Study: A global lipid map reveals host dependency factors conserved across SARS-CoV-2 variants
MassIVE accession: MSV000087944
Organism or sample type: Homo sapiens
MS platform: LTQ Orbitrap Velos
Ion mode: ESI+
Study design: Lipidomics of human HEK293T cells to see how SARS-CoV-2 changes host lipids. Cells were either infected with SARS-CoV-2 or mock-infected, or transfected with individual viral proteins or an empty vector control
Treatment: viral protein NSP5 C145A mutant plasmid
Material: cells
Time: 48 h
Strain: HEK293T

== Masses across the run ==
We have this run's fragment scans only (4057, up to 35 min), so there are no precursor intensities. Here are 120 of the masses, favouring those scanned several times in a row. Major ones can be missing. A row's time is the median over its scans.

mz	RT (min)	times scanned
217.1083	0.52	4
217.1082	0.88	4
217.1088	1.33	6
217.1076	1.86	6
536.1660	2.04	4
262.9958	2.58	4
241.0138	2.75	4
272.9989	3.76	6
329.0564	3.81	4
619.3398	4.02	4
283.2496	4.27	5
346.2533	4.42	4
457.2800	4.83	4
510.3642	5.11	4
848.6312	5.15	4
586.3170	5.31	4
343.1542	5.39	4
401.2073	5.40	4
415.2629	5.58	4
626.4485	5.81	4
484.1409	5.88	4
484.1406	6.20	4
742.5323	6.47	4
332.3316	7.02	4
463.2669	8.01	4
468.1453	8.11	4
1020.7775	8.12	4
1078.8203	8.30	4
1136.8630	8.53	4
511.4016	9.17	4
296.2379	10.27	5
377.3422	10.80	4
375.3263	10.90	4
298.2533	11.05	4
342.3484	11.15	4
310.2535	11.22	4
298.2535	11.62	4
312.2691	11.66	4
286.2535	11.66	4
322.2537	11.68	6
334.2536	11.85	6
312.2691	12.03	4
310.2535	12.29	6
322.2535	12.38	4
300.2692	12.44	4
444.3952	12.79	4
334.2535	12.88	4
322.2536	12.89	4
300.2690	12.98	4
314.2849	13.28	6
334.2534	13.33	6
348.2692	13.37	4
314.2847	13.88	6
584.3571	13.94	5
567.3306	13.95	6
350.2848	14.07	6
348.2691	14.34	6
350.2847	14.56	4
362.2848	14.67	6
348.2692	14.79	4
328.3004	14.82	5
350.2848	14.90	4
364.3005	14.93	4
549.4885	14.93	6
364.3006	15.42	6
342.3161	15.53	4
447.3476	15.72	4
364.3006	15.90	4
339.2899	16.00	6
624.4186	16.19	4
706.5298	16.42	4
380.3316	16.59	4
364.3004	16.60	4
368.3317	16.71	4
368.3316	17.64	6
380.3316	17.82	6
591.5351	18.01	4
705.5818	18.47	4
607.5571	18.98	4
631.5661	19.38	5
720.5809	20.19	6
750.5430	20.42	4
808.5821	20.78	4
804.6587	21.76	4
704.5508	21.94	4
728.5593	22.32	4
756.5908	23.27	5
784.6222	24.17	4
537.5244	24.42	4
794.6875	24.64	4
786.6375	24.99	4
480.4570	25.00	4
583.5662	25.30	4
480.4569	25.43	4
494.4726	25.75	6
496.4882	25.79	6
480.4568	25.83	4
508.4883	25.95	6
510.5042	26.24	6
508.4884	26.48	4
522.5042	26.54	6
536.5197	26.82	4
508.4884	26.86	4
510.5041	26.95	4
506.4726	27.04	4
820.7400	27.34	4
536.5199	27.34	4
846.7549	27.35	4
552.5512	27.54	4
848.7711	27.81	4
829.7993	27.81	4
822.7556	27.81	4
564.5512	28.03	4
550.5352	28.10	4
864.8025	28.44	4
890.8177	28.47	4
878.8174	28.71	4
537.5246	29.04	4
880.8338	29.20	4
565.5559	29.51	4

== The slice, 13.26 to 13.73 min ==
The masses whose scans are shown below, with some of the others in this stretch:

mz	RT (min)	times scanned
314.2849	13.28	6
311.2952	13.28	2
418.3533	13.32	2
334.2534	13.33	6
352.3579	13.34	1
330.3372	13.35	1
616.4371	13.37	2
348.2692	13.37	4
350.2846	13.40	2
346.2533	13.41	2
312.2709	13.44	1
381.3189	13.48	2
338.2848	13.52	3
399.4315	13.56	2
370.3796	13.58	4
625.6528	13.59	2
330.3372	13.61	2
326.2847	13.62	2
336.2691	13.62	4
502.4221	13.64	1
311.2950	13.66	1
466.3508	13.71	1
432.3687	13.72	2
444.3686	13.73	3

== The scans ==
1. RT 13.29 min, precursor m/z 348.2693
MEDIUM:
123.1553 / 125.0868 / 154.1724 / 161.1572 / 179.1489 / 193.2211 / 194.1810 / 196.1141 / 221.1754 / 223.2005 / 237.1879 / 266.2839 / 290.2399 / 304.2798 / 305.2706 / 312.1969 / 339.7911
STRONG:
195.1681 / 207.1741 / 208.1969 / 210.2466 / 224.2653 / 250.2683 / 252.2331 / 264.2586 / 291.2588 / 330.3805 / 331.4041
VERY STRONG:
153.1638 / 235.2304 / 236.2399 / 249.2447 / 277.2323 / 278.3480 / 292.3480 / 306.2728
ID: Losses from the precursor: CO2 to 304.2798. Low-mass fragments fit 153.1638 C11H21+.

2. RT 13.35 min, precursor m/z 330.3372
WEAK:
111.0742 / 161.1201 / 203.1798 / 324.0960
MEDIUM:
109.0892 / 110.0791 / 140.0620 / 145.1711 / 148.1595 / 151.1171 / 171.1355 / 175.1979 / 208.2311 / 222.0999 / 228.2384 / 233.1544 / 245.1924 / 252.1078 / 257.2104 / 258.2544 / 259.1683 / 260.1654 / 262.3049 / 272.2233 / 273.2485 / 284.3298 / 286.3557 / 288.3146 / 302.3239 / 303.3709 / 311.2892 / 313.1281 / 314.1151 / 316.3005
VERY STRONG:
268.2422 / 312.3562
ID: Tentative composition C20H44NO2+. Some main peaks are unassigned, so the spectrum may be mixed.

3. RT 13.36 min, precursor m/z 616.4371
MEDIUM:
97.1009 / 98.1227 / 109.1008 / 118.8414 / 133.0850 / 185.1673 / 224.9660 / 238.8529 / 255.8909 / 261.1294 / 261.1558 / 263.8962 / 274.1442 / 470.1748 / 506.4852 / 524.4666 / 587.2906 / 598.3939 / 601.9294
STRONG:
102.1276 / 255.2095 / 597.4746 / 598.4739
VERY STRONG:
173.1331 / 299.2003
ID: Low-mass fragments fit 173.1331 C13H17+, 109.1008 C8H13+, 102.1276 C6H16N+, 97.1009 C7H13+.

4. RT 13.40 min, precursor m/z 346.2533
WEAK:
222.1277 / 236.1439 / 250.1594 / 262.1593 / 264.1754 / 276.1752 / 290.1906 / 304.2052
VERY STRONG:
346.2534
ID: The ion is C25H32N+. Estimated probability 0.97.
Fragment ions: 222.1277 = C16H16N+; 236.1439 = C17H18N+; 250.1594 = C18H20N+ (C7H12 lost); 262.1593 = C19H20N+ (C6H12 lost); 264.1754 = C19H22N+ (C6H10 lost); 276.1752 = C20H22N+ (C5H10 lost); 290.1906 = C21H24N+ (C4H8 lost); 304.2052 = C22H26N+ (C3H6 lost); 346.2534 = C25H32N+ (precursor)

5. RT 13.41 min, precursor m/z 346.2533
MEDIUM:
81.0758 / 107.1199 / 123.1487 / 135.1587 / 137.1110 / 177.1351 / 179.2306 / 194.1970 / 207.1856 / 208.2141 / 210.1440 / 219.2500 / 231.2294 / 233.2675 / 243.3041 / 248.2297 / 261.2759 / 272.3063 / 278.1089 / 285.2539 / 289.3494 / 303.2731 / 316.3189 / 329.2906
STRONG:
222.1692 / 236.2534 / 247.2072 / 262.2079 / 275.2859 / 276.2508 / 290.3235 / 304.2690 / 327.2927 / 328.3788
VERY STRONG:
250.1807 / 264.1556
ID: The ion is C25H32N+. This scan alone may not settle the call. Some main peaks are unassigned, so the spectrum may be mixed.

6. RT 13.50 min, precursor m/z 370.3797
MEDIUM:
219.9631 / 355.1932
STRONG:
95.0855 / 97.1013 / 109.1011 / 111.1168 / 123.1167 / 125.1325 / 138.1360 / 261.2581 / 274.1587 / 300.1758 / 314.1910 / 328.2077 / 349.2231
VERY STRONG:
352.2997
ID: Low-mass fragments fit 125.1325 C9H17+, 123.1167 C9H15+, 111.1168 C8H15+, 109.1011 C8H13+, 97.1013 C7H13+, 95.0855 C7H11+.

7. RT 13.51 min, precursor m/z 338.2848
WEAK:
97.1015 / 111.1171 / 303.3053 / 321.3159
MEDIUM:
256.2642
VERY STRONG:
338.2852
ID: Low-mass fragments fit 111.1171 C8H15+, 97.1015 C7H13+.

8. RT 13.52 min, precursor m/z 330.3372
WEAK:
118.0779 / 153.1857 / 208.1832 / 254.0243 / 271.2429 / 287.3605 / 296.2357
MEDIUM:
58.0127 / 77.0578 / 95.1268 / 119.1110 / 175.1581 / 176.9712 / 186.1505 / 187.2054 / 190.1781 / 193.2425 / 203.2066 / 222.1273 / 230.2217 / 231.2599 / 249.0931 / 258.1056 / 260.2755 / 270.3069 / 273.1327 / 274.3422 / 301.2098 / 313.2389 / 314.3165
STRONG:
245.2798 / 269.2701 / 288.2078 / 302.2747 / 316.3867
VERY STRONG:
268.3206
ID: Tentative composition C20H44NO2+. Some main peaks are unassigned, so the spectrum may be mixed.

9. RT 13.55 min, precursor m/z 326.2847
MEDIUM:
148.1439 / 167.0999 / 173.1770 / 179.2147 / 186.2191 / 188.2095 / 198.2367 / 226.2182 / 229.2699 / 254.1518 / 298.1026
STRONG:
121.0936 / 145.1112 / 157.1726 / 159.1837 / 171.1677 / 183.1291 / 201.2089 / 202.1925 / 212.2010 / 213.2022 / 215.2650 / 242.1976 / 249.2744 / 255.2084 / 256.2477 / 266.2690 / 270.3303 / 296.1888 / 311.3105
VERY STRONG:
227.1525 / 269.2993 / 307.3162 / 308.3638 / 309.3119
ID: Tentative composition C23H36N+. This scan alone may not settle the call. Some main peaks are unassigned, so the spectrum may be mixed.

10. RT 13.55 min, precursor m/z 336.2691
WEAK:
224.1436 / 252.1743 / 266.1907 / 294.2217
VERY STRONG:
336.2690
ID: C24H34N+; most likely C24H33N as [M+H]+. No structure assigned. Estimated probability 0.73.
Fragment ions: 224.1436 = C16H18N+; 252.1743 = C18H22N+ (C6H12 lost); 266.1907 = C19H24N+ (C5H10 lost); 294.2217 = C21H28N+ (C3H6 lost); 336.2690 = C24H34N+ (precursor)

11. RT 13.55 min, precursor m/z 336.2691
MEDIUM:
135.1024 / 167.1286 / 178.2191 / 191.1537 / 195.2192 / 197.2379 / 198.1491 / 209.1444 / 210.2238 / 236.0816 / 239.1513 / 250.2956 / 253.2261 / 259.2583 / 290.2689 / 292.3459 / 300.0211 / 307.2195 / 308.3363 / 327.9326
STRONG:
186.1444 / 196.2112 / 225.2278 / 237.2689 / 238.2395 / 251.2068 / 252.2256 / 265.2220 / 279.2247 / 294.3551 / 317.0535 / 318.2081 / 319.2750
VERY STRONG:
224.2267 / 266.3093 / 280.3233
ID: The ion is C24H34N+. This scan alone may not settle the call. Some main peaks are unassigned, so the spectrum may be mixed.

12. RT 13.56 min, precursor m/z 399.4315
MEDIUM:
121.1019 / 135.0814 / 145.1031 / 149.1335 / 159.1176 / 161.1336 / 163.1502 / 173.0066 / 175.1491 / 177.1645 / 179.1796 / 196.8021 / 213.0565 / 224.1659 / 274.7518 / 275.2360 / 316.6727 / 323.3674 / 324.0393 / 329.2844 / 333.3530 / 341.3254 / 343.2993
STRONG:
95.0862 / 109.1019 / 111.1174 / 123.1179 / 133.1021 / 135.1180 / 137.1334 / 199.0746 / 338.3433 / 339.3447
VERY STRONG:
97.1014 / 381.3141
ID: Low-mass fragments fit 159.1176 C12H15+, 121.1019 C9H13+, 111.1174 C8H15+, 109.1019 C8H13+, 97.1014 C7H13+, 95.0862 C7H11+.

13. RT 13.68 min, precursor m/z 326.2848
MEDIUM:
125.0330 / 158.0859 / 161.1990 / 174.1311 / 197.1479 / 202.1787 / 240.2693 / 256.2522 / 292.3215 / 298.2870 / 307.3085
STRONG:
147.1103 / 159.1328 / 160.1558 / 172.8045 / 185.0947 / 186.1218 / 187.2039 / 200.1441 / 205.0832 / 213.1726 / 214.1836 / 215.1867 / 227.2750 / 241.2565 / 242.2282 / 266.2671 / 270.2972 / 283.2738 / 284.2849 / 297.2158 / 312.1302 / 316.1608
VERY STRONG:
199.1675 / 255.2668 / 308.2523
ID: Tentative composition C23H36N+. This scan alone may not settle the call. Some main peaks are unassigned, so the spectrum may be mixed.

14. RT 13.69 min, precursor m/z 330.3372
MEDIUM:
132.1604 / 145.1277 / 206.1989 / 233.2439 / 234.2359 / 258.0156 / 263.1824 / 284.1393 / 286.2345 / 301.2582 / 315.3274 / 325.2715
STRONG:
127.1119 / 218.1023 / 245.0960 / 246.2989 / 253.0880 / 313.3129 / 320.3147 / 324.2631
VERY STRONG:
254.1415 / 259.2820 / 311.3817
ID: Tentative composition C20H44NO2+. Some main peaks are unassigned, so the spectrum may be mixed.

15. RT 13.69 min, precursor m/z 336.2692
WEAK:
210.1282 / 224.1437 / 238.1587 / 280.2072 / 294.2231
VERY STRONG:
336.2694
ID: The ion is C24H34N+. Estimated probability 1.00.
Fragment ions: 210.1282 = C15H16N+; 224.1437 = C16H18N+; 238.1587 = C17H20N+ (C7H14 lost); 280.2072 = C20H26N+ (C4H8 lost); 294.2231 = C21H28N+ (C3H6 lost); 336.2694 = C24H34N+ (precursor)

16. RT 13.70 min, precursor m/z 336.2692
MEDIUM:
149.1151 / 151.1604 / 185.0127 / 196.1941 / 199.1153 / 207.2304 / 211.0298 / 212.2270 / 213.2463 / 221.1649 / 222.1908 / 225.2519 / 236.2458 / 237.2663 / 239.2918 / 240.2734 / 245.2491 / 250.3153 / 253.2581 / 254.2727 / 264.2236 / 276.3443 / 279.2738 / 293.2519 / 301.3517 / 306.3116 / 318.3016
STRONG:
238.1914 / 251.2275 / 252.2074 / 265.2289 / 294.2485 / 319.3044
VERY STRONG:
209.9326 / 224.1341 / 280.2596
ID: The ion is C24H34N+. This scan alone may not settle the call. Some main peaks are unassigned, so the spectrum may be mixed.

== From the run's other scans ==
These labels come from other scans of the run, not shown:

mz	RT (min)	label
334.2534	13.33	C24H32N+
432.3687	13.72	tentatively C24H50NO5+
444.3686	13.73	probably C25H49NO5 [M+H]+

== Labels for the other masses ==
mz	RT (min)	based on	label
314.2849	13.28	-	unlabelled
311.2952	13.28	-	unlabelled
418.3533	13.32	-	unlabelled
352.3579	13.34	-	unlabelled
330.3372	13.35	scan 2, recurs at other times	tentatively C20H44NO2+ (the spectrum may be mixed) (perhaps background, or a peak's tail)
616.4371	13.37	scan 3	unlabelled
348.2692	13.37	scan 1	unlabelled
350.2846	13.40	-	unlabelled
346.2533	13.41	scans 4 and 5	C25H32N+
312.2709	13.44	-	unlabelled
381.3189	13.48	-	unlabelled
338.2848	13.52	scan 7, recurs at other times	unlabelled (perhaps background, or a peak's tail)
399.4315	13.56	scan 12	unlabelled
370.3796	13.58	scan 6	unlabelled
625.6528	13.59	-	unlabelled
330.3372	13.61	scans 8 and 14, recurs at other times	tentatively C20H44NO2+ (the spectrum may be mixed) (perhaps background, or a peak's tail)
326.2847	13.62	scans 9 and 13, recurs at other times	tentatively C23H36N+ (the spectrum may be mixed) (perhaps background, or a peak's tail)
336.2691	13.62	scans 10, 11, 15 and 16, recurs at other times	probably C24H33N [M+H]+ (perhaps background, or a peak's tail)
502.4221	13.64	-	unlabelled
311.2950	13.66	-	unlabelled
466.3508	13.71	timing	probably [M+Na]+ of the molecule that gives 444.3686 (C25H49NO5)

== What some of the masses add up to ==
- At 13.73 min, 2 masses probably come from one molecule, C25H49NO5: 444.3686 [M+H]+ and 466.3508 [M+Na]+.